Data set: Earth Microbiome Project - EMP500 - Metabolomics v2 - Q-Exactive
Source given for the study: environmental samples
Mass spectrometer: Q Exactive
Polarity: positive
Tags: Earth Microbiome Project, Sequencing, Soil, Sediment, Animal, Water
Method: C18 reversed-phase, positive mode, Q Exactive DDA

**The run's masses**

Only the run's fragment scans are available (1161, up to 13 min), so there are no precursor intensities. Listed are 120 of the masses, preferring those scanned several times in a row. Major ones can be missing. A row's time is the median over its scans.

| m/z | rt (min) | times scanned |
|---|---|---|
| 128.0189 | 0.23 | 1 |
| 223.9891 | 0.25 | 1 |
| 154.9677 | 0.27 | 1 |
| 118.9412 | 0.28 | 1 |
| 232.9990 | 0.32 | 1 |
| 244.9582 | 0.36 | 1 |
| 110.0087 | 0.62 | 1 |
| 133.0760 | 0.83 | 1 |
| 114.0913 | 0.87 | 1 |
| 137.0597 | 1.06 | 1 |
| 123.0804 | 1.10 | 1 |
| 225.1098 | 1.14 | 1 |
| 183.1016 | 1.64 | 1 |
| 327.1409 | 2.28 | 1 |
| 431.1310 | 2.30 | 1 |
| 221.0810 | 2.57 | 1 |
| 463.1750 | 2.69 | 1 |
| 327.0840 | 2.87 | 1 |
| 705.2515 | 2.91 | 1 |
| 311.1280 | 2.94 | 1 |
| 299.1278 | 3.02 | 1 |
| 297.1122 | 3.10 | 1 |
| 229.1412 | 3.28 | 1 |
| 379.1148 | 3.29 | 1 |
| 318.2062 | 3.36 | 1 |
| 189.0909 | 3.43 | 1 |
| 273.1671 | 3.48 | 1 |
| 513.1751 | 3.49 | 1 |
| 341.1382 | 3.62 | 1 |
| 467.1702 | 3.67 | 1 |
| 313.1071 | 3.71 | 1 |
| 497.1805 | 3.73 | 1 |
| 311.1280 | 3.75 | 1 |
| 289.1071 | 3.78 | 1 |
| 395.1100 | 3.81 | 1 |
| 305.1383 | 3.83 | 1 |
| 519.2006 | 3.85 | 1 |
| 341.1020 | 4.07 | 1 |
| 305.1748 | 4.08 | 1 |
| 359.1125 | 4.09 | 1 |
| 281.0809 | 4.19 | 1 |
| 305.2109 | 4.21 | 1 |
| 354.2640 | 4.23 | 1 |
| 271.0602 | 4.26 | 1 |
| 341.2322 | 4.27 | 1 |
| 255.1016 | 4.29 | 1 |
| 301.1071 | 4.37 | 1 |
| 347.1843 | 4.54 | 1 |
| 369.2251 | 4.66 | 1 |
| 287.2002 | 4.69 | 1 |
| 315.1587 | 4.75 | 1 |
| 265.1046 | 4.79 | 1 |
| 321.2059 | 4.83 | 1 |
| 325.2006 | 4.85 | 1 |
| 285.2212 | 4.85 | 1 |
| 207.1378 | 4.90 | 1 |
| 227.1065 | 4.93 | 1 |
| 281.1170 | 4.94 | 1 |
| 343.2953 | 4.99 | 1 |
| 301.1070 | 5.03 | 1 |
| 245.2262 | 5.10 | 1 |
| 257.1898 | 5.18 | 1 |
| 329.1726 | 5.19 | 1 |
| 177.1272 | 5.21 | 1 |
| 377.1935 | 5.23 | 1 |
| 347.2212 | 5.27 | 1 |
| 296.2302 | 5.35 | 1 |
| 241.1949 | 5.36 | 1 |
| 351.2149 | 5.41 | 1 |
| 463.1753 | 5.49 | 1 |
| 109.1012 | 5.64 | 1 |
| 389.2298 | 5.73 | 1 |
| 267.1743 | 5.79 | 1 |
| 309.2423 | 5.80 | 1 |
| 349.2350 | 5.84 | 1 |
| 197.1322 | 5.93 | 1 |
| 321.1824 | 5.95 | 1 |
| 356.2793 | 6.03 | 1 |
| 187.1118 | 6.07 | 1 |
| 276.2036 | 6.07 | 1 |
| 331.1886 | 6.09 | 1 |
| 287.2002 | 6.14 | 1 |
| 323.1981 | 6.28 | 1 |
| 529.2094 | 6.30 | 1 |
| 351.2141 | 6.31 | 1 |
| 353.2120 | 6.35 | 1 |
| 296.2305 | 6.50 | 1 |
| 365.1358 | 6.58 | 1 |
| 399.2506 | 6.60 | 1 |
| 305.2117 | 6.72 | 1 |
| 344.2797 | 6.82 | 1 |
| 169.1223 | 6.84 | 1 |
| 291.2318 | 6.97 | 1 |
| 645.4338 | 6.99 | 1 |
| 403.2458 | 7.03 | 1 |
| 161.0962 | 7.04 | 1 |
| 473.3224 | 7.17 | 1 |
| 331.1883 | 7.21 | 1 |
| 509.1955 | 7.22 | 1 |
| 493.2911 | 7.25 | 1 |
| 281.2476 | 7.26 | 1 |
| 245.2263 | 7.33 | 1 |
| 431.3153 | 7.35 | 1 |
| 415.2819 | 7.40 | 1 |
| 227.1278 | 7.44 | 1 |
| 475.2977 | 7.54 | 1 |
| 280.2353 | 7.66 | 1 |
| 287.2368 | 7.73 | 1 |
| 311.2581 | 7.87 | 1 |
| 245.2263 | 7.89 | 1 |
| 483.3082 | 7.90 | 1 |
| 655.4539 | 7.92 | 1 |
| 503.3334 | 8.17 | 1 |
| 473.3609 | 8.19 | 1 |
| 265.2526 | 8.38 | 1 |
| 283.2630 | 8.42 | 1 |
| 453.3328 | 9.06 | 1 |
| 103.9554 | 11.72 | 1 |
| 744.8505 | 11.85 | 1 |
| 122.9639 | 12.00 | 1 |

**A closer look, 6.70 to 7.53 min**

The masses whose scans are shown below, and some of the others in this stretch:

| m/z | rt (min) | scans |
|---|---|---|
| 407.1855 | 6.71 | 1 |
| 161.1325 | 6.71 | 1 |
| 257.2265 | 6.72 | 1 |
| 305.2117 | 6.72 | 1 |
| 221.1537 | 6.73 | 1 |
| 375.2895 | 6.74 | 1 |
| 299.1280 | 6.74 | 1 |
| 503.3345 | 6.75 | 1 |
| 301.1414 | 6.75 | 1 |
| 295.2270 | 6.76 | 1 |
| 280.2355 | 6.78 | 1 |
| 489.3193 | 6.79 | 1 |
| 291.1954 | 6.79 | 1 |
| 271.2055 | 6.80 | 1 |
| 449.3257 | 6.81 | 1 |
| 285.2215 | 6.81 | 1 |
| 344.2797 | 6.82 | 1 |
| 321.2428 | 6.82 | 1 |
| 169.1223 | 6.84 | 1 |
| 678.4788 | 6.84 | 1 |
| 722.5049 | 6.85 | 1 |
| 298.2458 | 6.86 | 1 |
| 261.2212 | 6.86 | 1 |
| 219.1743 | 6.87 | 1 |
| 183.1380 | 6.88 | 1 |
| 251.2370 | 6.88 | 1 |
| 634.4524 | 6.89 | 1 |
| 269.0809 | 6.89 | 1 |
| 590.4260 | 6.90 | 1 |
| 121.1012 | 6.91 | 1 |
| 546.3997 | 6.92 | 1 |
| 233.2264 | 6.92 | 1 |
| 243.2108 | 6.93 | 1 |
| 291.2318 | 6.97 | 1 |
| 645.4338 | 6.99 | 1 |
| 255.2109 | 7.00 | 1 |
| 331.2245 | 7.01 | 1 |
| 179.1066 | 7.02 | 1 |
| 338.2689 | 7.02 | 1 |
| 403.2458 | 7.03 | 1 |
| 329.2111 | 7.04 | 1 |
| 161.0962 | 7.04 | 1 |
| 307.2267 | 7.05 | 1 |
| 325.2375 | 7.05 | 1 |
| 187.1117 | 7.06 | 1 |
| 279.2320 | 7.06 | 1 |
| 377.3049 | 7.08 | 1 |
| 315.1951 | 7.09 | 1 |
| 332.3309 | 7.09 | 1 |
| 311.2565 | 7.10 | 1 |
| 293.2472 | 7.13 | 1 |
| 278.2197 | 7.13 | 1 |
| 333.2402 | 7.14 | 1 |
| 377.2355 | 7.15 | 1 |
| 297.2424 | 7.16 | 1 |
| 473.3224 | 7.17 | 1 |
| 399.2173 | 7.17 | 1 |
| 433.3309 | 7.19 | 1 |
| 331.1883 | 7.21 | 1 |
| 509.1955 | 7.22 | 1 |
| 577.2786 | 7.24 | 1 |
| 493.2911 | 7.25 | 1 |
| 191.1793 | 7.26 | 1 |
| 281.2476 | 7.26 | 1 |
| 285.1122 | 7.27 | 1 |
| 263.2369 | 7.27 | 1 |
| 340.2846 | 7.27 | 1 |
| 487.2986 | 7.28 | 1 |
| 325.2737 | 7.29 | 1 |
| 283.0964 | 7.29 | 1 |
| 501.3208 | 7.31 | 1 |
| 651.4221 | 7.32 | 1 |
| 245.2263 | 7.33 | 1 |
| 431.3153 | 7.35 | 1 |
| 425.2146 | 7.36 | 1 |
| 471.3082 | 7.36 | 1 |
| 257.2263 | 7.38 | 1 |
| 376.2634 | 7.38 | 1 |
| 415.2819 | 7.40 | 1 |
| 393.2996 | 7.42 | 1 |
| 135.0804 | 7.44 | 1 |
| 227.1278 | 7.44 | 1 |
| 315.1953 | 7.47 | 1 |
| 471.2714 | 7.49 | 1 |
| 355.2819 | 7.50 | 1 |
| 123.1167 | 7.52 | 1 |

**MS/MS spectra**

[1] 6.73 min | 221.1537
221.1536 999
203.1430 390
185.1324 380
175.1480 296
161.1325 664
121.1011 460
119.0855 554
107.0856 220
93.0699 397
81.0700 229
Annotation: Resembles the [M+H-H2O]+ spectrum of Walleminone (C=C1CC(O)C(O)C(C)C(=O)CC2C1CC2(C)C, m/z 235.1693); the precursor differs by -CH2. Ion formula C14H21O2+. The link is tentative.
Peaks: 81.0700 C6H9+; 93.0699 C7H9+; 107.0856 C8H11+; 119.0855 C9H11+; 161.1325 C12H17+ loss of C2H4O2; 175.1480 C13H19+ loss of CH2O2; 185.1324 C14H17+ loss of 2 H2O; 203.1430 C14H19O+ loss of H2O; 221.1536 precursor

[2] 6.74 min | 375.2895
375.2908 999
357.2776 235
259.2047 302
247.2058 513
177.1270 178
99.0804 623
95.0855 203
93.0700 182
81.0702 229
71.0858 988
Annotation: Composition C24H39O3+; not identified further. Confidence 0.94.
Peaks: 71.0858 C5H11+; 81.0702 C6H9+; 93.0700 C7H9+; 95.0855 C7H11+; 99.0804 C6H11O+; 177.1270 C12H17O+; 247.2058 C17H27O+; 259.2047 C18H27O+; 357.2776 C24H37O2+ loss of H2O; 375.2908 precursor

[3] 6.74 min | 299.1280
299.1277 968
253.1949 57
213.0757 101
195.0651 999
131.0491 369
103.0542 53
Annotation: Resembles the [M+H]+ spectrum of Pinocembrin (O=C1CC(c2ccccc2)Oc2cc(O)cc(O)c21, m/z 257.0808); the precursor differs by +C3H6. So [M+H]+ of C18H18O4. The scaffold is a hypothesis.
Peaks: 103.0542 C8H7+; 131.0491 C9H7O+; 195.0651 C10H11O4+; 299.1277 precursor

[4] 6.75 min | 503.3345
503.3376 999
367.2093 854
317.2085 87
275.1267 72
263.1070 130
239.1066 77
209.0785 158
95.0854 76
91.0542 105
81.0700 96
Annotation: Candidate ion formulas, none certain: C28H48NaO6+, score 0.11. Low-mass fragments fit 95.0854 C7H11+, 91.0542 C7H7+, 81.0700 C6H9+.

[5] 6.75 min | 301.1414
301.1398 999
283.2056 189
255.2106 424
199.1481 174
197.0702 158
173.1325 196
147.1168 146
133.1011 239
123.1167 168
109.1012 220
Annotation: Tentative composition C16H22NaO4+. A better scan would help confirm this. Confidence 0.78.
Peaks: 109.1012 C8H13+; 123.1167 C9H15+; 133.1011 C10H13+; 147.1168 C11H15+; 173.1325 C13H17+; 199.1481 C15H19+; 301.1398 precursor

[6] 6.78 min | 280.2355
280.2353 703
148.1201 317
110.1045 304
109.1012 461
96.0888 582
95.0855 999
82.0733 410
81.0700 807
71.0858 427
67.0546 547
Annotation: Composition C18H31O2+; not identified further. Confidence 0.97. Class: Fatty Acyls. The selected precursor is its M+1 isotope peak.

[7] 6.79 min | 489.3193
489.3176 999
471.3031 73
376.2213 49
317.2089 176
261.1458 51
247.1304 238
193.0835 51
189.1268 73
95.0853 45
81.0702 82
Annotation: Candidate ion formulas, none certain: C27H46NaO6+, score 0.08. Low-mass fragments fit 95.0853 C7H11+, 81.0702 C6H9+.

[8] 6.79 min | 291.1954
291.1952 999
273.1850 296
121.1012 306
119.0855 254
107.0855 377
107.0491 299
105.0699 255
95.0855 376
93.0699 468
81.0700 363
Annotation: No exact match. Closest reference: FA 18:3;O2 ([M+H-H2O]+ 293.2111), shifted by -2.0157 (-H2). That gives C18H27O3+. The formula is firmer than the structure.
Peaks: 81.0700 C6H9+; 93.0699 C7H9+; 95.0855 C7H11+; 105.0699 C8H9+; 107.0491 C7H7O+; 107.0855 C8H11+; 119.0855 C9H11+; 273.1850 C18H25O2+ loss of H2O; 291.1952 precursor

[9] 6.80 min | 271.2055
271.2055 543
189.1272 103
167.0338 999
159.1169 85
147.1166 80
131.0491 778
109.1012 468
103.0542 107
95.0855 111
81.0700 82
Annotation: Composition C19H27O+; not identified further. Confidence 1.00.
Peaks: 81.0700 C6H9+; 95.0855 C7H11+; 103.0542 C8H7+; 109.1012 C8H13+; 131.0491 C9H7O+; 147.1166 C11H15+; 159.1169 C12H15+; 189.1272 C13H17O+ loss of C6H10; 271.2055 precursor

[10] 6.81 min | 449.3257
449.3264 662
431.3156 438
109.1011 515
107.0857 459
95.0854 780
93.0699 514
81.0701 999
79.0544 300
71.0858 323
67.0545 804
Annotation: Tentative composition C27H45O5+. Confidence 0.70.
Peaks: 67.0545 C5H7+; 71.0858 C5H11+; 79.0544 C6H7+; 81.0701 C6H9+; 93.0699 C7H9+; 95.0854 C7H11+; 107.0857 C8H11+; 109.1011 C8H13+; 431.3156 C27H43O4+ loss of H2O; 449.3264 precursor

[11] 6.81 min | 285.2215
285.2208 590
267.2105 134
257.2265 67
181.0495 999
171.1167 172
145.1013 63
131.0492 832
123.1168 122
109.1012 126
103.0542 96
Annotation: Composition C20H29O+; not identified further. Confidence 1.00.
Peaks: 103.0542 C8H7+; 109.1012 C8H13+; 123.1168 C9H15+; 131.0492 C9H7O+; 145.1013 C11H13+; 171.1167 C13H15+; 257.2265 C19H29+ loss of CO; 267.2105 C20H27+ loss of H2O; 285.2208 precursor

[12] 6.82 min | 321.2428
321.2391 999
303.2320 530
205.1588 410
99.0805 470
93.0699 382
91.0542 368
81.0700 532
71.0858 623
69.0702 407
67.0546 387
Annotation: Level 3: C20H32O3 | [M+H]+ | FA 20:4;O or isomer. Alternative with the same formula: Grindelic acid. Compound class: fatty acid.
Peaks: 67.0546 C5H7+; 69.0702 C5H9+; 71.0858 C5H11+; 81.0700 C6H9+; 91.0542 C7H7+; 93.0699 C7H9+; 99.0805 C6H11O+; 205.1588 C14H21O+; 303.2320 C20H31O2+ loss of H2O; 321.2391 precursor

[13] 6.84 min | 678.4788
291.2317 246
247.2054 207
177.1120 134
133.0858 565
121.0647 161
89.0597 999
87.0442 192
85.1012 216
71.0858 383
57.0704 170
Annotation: Tentatively CCCCCCCCCc1ccc(OCCOCCOCCOCCOCCOCCOCCOCCOCCOCCO)cc1 or a related isomer (C35H64O11, [M+NH4]+). Confidence 0.52.
Peaks: 57.0704 C4H9+; 71.0858 C5H11+; 85.1012 C6H13+; 87.0442 C4H7O2+; 89.0597 C4H9O2+; 121.0647 C8H9O+; 133.0858 C6H13O3+; 177.1120 C8H17O4+; 247.2054 C17H27O+; 291.2317 C19H31O2+
Possible structures for C35H64O11 [M+NH4]+ (probability): 0.18 CCCCCCCCCc1ccc(OCCOCCOCCOCCOCCOCCOCCOCCOCCOCCO)cc1; 0.14 CCCCCCC(C)(C)c1ccc(OCCOCCOCCOCCOCCOCCOCCOCCOCCOCCO)cc1; 0.06 CC(C)CC(C)CC(C)c1ccc(OCCOCCOCCOCCOCCOCCOCCOCCOCCOCCO)cc1; 0.62 something else

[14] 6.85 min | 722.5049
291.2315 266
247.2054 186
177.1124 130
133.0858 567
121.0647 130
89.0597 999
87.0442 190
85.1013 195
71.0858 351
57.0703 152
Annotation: Tentatively CCCCCCCCCc1ccc(OCCOCCOCCOCCOCCOCCOCCOCCOCCOCCOCCO)cc1 or a related isomer (C37H68O12, [M+NH4]+). Confidence 0.53. Class: Phenol ethers.
Peaks: 57.0703 C4H9+; 71.0858 C5H11+; 85.1013 C6H13+; 87.0442 C4H7O2+; 89.0597 C4H9O2+; 121.0647 C8H9O+; 133.0858 C6H13O3+; 177.1124 C8H17O4+; 247.2054 C17H27O+; 291.2315 C19H31O2+
Possible structures for C37H68O12 [M+NH4]+ (probability): 0.37 CCCCCCCCCc1ccc(OCCOCCOCCOCCOCCOCCOCCOCCOCCOCCOCCO)cc1; 0.11 CCCCCCC(C)(C)c1ccc(OCCOCCOCCOCCOCCOCCOCCOCCOCCOCCOCCO)cc1; 0.06 CCC(C)CCC(CC)c1ccc(OCCOCCOCCOCCOCCOCCOCCOCCOCCOCCOCCO)cc1; 0.46 something else

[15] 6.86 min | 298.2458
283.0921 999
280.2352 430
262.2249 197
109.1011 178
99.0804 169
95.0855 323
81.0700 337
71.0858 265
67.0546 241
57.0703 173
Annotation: Composition C18H33O3+; not identified further. The selected precursor is its M+1 isotope peak.

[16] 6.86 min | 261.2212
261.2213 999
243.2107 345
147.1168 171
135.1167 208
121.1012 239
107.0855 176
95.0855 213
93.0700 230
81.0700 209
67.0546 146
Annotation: Tentatively the lipid FA 18:3 (C18H30O2, [M+H-H2O]+). Confidence 0.54.
Peaks: 67.0546 C5H7+; 81.0700 C6H9+; 93.0700 C7H9+; 95.0855 C7H11+; 107.0855 C8H11+; 135.1167 C10H15+; 147.1168 C11H15+; 243.2107 C18H27+ loss of H2O; 261.2213 precursor

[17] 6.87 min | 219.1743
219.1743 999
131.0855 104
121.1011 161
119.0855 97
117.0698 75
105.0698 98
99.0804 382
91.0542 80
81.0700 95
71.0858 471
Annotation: Composition C15H23O+; not identified further. Confidence 1.00.
Peaks: 71.0858 C5H11+; 81.0700 C6H9+; 91.0542 C7H7+; 99.0804 C6H11O+; 105.0698 C8H9+; 117.0698 C9H9+; 119.0855 C9H11+; 131.0855 C10H11+ loss of C5H12O; 219.1743 precursor

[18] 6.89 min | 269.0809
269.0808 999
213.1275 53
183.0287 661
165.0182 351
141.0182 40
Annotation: Tentative composition C16H13O4+.

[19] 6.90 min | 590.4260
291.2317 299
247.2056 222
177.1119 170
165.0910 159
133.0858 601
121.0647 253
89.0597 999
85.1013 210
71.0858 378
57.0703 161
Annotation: Tentatively CCCCCCCCCc1ccc(OCCOCCOCCOCCOCCOCCOCCOCCO)cc1 or a related isomer (C31H56O9, [M+NH4]+). Confidence 0.52. Class: Phenol ethers.
Peaks: 57.0703 C4H9+; 71.0858 C5H11+; 85.1013 C6H13+; 121.0647 C8H9O+; 165.0910 C10H13O2+; 247.2056 C17H27O+; 291.2317 C19H31O2+
Possible structures for C31H56O9 [M+NH4]+ (probability): 0.30 CCCCCCCCCc1ccc(OCCOCCOCCOCCOCCOCCOCCOCCO)cc1; 0.20 CCCCCCC(C)(C)c1ccc(OCCOCCOCCOCCOCCOCCOCCOCCO)cc1; 0.50 something else

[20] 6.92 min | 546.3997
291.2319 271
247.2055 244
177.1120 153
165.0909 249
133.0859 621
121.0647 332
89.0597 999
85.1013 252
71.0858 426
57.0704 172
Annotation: Tentatively CCCCCCCCCc1ccc(OCCOCCOCCOCCOCCOCCOCCO)cc1 or a related isomer (C29H52O8, [M+NH4]+). Confidence 0.52. Class: Benzene and substituted derivatives.
Peaks: 57.0704 C4H9+; 71.0858 C5H11+; 85.1013 C6H13+; 121.0647 C8H9O+; 165.0909 C10H13O2+; 247.2055 C17H27O+; 291.2319 C19H31O2+
Possible structures for C29H52O8 [M+NH4]+ (probability): 0.22 CCCCCCCCCc1ccc(OCCOCCOCCOCCOCCOCCOCCO)cc1; 0.18 CCCCCCC(C)(C)c1ccc(OCCOCCOCCOCCOCCOCCOCCO)cc1; 0.60 something else

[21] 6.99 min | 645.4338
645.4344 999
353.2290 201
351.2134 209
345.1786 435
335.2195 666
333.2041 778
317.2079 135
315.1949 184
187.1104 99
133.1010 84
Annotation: Ion C36H62NaO8+, likely [M+Na]+ of C36H62O8; structure open. Confidence 0.91.
Peaks: 133.1010 C10H13+; 315.1949 C20H27O3+; 317.2079 C18H30NaO3+; 333.2041 C18H30NaO4+; 335.2195 C18H32NaO4+; 351.2134 C18H32NaO5+; 353.2290 C18H34NaO5+; 645.4344 precursor

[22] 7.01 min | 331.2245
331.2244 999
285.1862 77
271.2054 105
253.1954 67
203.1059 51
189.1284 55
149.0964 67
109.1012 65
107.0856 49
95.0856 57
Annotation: Low-mass fragments fit 149.0964 C10H13O+, 109.1012 C8H13+, 107.0856 C8H11+, 95.0856 C7H11+.

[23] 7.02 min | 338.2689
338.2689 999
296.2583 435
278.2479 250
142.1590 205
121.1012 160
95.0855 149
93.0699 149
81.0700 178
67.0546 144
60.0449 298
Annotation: Composition C20H36NO3+; not identified further. Confidence 0.99.
Peaks: 60.0449 C2H6NO+; 67.0546 C5H7+; 81.0700 C6H9+; 93.0699 C7H9+; 95.0855 C7H11+; 142.1590 C9H20N+; 278.2479 C18H32NO+ loss of C2H4O2; 296.2583 C18H34NO2+ loss of C2H2O; 338.2689 precursor

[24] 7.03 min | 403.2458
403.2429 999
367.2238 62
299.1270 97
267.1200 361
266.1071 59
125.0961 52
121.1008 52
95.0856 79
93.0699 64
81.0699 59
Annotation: Neutral losses: 2 H2O to 367.2238. Low-mass fragments fit 125.0961 C8H13O+, 95.0856 C7H11+, 93.0699 C7H9+, 81.0699 C6H9+.

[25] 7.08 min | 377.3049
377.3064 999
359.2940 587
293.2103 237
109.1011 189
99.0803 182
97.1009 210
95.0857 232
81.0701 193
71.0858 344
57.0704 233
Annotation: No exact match. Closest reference: FA 18:3;O2 ([M+H-H2O]+ 293.2111), shifted by +84.0939 (+C6H12). That gives C24H41O3+. The scaffold is a hypothesis.
Peaks: 81.0701 C6H9+; 95.0857 C7H11+; 97.1009 C7H13+; 109.1011 C8H13+; 293.2103 C18H29O3+ loss of C6H12; 359.2940 C24H39O2+ loss of H2O; 377.3064 precursor

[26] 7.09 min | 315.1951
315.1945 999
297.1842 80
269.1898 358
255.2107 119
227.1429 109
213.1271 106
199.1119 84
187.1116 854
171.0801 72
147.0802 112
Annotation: C20H26O3, [M+H]+: 1,4a-dimethyl-9-oxo-7-propan-2-yl-3,4,10,10a-tetrahydro-2H-phenanthrene-1-carboxylic acid or an isomer (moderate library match). CC(C)c1ccc2c(c1)C(=O)CC1C(C)(C(=O)O)CCCC21C. Belongs to Lipids and lipid-like molecules > Prenol lipids.
Peaks: 147.0802 C10H11O+; 171.0801 C12H11O+; 187.1116 C13H15O+; 199.1119 C14H15O+; 213.1271 C15H17O+; 227.1429 C16H19O+ loss of C4H8O2; 269.1898 C19H25O+ loss of CH2O2; 315.1945 precursor

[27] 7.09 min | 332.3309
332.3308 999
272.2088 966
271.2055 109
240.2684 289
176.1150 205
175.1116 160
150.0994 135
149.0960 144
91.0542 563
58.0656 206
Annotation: Composition C23H42N+; not identified further.

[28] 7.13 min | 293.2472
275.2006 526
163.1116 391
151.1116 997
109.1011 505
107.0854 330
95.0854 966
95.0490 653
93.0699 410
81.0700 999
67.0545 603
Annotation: Composition C19H33O2+; not identified further. Confidence 0.91.
Peaks: 67.0545 C5H7+; 81.0700 C6H9+; 93.0699 C7H9+; 95.0490 C6H7O+; 95.0854 C7H11+; 107.0854 C8H11+; 109.1011 C8H13+; 151.1116 C10H15O+; 163.1116 C11H15O+

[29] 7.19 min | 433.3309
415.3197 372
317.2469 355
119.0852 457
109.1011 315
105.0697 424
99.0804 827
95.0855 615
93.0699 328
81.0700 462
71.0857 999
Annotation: Composition C27H45O4+; not identified further. Confidence 0.97.
Peaks: 71.0857 C5H11+; 81.0700 C6H9+; 93.0699 C7H9+; 95.0855 C7H11+; 99.0804 C6H11O+; 105.0697 C8H9+; 109.1011 C8H13+; 119.0852 C9H11+; 317.2469 C21H33O2+; 415.3197 C27H43O3+ loss of H2O

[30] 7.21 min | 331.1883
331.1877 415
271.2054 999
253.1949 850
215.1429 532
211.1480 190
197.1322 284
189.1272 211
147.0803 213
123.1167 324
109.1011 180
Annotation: Composition C18H28NaO4+; not identified further. This ion alone may not settle the call. Confidence 0.94.
Peaks: 109.1011 C8H13+; 123.1167 C9H15+; 147.0803 C10H11O+; 189.1272 C13H17O+; 197.1322 C15H17+; 211.1480 C16H19+; 215.1429 C15H19O+; 331.1877 precursor

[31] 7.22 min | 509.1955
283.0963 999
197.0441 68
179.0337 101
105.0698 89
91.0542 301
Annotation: Tentative composition C32H29O6+. Confidence 0.65.
Peaks: 91.0542 C7H7+; 105.0698 C8H9+; 179.0337 C9H7O4+; 197.0441 C9H9O5+; 283.0963 C17H15O4+

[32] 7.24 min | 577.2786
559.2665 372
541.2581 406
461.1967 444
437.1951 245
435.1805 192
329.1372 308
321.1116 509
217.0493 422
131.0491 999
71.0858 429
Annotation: Candidate ion formulas, none certain: C33H38N4NaO4+, score 0.14. Neutral losses: 2 H2O to 541.2581. Low-mass fragments fit 71.0858 C5H11+.

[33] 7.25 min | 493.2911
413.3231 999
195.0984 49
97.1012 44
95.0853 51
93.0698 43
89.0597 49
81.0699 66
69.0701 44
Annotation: Low-mass fragments fit 95.0853 C7H11+, 81.0699 C6H9+.

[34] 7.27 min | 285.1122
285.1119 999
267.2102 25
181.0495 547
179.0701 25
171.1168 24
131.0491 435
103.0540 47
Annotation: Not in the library, but it fragments like 5-hydroxy-7-methoxy-2-phenyl-2,3-dihydrochromen-4-one (COc1cc(O)c2c(c1)OC(c1ccccc1)CC2=O) offset by +14.0157 = +CH2. That gives C17H16O4 ([M+H]+). Probably one more CH2 (methylated form or homolog); the site is not known. The link is tentative.
Peaks: 103.0540 C8H7+; 131.0491 C9H7O+; 171.1168 C13H15+; 179.0701 C10H11O3+; 181.0495 C9H9O4+; 285.1119 precursor

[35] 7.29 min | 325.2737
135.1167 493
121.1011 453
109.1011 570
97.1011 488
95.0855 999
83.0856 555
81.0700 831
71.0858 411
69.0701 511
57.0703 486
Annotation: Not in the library, but it fragments like FA 18:1 offset by +42.0106 = +C2H2O. Ion C20H37O3+, neutral C20H36O3.
Peaks: 57.0703 C4H9+; 69.0701 C5H9+; 71.0858 C5H11+; 81.0700 C6H9+; 83.0856 C6H11+; 95.0855 C7H11+; 97.1011 C7H13+; 109.1011 C8H13+; 135.1167 C10H15+

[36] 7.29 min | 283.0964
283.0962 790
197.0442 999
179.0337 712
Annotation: Ion C17H15O4+, likely [M+H]+ of C17H14O4; structure open.

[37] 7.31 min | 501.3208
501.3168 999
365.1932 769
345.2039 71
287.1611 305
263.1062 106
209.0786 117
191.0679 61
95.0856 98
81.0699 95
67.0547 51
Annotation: Tentative composition C30H45O6+. This ion alone may not settle the call.

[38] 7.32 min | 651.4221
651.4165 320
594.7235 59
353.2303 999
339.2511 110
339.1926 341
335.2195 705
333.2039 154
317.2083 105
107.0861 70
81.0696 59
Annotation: Candidate ion formulas, none certain: C38H60NaO7+, score 0.18. Low-mass fragments fit 81.0696 C6H9+.

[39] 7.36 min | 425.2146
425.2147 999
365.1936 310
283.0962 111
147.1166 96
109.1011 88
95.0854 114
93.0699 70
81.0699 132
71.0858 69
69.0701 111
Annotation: Tentative composition C20H34NaO8+. Confidence 0.76.
Peaks: 69.0701 C5H9+; 71.0858 C5H11+; 81.0699 C6H9+; 93.0699 C7H9+; 95.0854 C7H11+; 109.1011 C8H13+; 147.1166 C11H15+; 365.1936 C18H30NaO6+ loss of C2H4O2; 425.2147 precursor

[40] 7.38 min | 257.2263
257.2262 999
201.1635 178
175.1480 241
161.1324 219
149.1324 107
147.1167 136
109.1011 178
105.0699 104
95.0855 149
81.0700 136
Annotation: Composition C19H29+; not identified further. Confidence 0.99.
Peaks: 81.0700 C6H9+; 95.0855 C7H11+; 105.0699 C8H9+; 109.1011 C8H13+; 147.1167 C11H15+; 149.1324 C11H17+; 161.1324 C12H17+ loss of C7H12; 175.1480 C13H19+ loss of C6H10; 201.1635 C15H21+ loss of C4H8; 257.2262 precursor

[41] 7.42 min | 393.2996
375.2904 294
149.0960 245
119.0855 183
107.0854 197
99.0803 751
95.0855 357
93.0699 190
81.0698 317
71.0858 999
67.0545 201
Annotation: Composition C24H41O4+; not identified further. Confidence 0.98.
Peaks: 67.0545 C5H7+; 71.0858 C5H11+; 81.0698 C6H9+; 93.0699 C7H9+; 95.0855 C7H11+; 99.0803 C6H11O+; 107.0854 C8H11+; 119.0855 C9H11+; 149.0960 C10H13O+; 375.2904 C24H39O3+ loss of H2O

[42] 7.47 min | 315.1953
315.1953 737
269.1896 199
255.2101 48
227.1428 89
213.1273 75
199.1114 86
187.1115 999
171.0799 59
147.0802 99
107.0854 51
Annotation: Formula C20H26O3, ion [M+H]+. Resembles 1,4a-dimethyl-9-oxo-7-propan-2-yl-3,4,10,10a-tetrahydro-2H-phenanthrene-1-carboxylic acid (CC(C)c1ccc2c(c1)C(=O)CC1C(C)(C(=O)O)CCCC21C) but not peak for peak; possibly an isomer. (Prenol lipids).
Peaks: 107.0854 C8H11+; 147.0802 C10H11O+; 171.0799 C12H11O+; 187.1115 C13H15O+; 199.1114 C14H15O+; 213.1273 C15H17O+; 227.1428 C16H19O+ loss of C4H8O2; 269.1896 C19H25O+ loss of CH2O2; 315.1953 precursor

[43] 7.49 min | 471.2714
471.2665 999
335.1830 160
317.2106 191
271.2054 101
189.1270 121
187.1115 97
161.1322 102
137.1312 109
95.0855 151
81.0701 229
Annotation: Candidate ion formulas, none certain: C26H40NaO6+, score 0.19. Low-mass fragments fit 161.1322 C12H17+, 95.0855 C7H11+, 81.0701 C6H9+.

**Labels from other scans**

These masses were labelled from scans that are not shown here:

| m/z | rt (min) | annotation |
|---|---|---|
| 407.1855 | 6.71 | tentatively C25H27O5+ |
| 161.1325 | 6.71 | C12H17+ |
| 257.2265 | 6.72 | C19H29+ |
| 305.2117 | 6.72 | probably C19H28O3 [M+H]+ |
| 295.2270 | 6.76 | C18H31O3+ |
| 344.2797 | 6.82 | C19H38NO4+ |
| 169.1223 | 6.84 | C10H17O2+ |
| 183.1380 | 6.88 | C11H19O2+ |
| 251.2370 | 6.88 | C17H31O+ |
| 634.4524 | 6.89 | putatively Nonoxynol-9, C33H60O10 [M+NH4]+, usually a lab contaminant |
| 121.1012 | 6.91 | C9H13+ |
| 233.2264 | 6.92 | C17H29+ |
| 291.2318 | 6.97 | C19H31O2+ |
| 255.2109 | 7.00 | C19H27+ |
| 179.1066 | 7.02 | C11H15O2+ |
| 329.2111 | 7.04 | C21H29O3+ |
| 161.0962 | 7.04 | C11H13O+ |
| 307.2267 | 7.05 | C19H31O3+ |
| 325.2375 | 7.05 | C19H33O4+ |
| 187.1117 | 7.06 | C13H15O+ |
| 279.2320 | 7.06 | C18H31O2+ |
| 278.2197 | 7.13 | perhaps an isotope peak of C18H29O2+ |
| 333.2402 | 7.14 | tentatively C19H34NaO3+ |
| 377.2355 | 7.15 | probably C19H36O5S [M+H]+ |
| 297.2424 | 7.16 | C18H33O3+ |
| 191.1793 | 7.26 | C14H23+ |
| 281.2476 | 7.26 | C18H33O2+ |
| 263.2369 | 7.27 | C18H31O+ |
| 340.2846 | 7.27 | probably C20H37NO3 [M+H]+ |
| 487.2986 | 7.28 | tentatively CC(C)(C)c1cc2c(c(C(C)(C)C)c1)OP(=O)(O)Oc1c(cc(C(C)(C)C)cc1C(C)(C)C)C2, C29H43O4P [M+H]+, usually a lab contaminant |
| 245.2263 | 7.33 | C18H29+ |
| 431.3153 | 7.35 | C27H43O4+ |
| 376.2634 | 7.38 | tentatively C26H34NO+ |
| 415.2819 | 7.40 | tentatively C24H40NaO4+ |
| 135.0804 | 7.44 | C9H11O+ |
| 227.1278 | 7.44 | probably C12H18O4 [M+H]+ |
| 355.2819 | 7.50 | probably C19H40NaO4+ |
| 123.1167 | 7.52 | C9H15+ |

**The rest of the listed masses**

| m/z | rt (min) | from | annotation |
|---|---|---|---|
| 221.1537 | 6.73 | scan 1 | C14H21O2+ |
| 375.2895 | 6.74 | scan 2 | C24H39O3+ |
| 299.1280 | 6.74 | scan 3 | probably C18H18O4 [M+H]+ |
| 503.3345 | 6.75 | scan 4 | unknown |
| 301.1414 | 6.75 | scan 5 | tentatively C16H22NaO4+ |
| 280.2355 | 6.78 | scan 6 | perhaps an isotope peak of C18H31O2+ |
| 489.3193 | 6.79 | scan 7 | unknown |
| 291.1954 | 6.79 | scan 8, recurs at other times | C18H27O3+ (perhaps background, or a peak's tail) |
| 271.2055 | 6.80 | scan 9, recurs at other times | C19H27O+ (perhaps background, or a peak's tail) |
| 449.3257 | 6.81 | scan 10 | tentatively C27H45O5+ |
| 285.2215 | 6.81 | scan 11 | C20H29O+ |
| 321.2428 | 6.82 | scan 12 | tentatively FA 20:4;O or an isomer, C20H32O3 [M+H]+ |
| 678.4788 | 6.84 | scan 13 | tentatively CCCCCCCCCc1ccc(OCCOCCOCCOCCOCCOCCOCCOCCOCCOCCO)cc1 or an isomer, C35H64O11 [M+NH4]+, usually a lab contaminant |
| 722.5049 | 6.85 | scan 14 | tentatively CCCCCCCCCc1ccc(OCCOCCOCCOCCOCCOCCOCCOCCOCCOCCOCCO)cc1 or an isomer, C37H68O12 [M+NH4]+, usually a lab contaminant |
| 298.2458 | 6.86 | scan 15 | perhaps an isotope peak of C18H33O3+ |
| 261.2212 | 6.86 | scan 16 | tentatively FA 18:3, C18H30O2 [M+H-H2O]+ |
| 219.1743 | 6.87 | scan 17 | C15H23O+ |
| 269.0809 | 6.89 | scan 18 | tentatively C16H13O4+ |
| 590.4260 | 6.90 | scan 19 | tentatively CCCCCCCCCc1ccc(OCCOCCOCCOCCOCCOCCOCCOCCO)cc1 or an isomer, C31H56O9 [M+NH4]+, usually a lab contaminant |
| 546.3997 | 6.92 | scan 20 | tentatively CCCCCCCCCc1ccc(OCCOCCOCCOCCOCCOCCOCCO)cc1 or an isomer, C29H52O8 [M+NH4]+, usually a lab contaminant |
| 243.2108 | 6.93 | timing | probably [M+H-2H2O]+ of the molecule that gives 261.2212 (tentatively FA 18:3) |
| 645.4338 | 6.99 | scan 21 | probably C36H62O8 [M+Na]+ |
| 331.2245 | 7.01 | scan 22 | unknown |
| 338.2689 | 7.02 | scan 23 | C20H36NO3+ |
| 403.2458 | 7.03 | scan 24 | unknown |
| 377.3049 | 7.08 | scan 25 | C24H41O3+ |
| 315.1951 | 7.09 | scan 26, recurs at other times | tentatively 1,4a-dimethyl-9-oxo-7-propan-2-yl-3,4,10,10a-tetrahydro-2H-phenanthrene-1-carboxylic acid or an isomer, C20H26O3 [M+H]+ (perhaps background, or a peak's tail) |
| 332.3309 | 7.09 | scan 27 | probably C23H42N+ |
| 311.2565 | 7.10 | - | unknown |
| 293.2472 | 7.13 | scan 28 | C19H33O2+ |
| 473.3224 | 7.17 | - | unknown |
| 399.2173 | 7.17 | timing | probably [M+Na]+ of the molecule that gives 377.2355 (C19H36O5S) |
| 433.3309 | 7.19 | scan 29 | C27H45O4+ |
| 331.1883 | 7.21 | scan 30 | probably C18H28NaO4+ |
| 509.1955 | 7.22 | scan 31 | tentatively C32H29O6+ |
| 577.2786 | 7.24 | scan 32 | unknown |
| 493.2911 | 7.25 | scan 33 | unknown |
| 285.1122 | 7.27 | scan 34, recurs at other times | probably C17H16O4 [M+H]+ (perhaps background, or a peak's tail) |
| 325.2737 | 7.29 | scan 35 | C20H37O3+ |
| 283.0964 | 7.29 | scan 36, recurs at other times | probably C17H14O4 [M+H]+ (perhaps background, or a peak's tail) |
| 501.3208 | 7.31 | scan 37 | tentatively C30H45O6+ |
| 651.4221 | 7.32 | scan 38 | unknown |
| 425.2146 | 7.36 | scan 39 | tentatively C20H34NaO8+ |
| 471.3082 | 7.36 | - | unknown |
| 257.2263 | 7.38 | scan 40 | C19H29+ |
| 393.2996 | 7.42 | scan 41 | C24H41O4+ |
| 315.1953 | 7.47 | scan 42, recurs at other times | tentatively 1,4a-dimethyl-9-oxo-7-propan-2-yl-3,4,10,10a-tetrahydro-2H-phenanthrene-1-carboxylic acid or an isomer, C20H26O3 [M+H]+ (perhaps background, or a peak's tail) |
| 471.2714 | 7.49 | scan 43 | unknown |

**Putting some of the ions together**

- At 6.86 min, 2 masses probably come from one molecule, tentatively FA 18:3 (C18H30O2): 261.2212 [M+H-H2O]+ and 243.2108 [M+H-2H2O]+.
- At 7.15 min, 2 masses probably come from one molecule, C19H36O5S: 377.2355 [M+H]+ and 399.2173 [M+Na]+.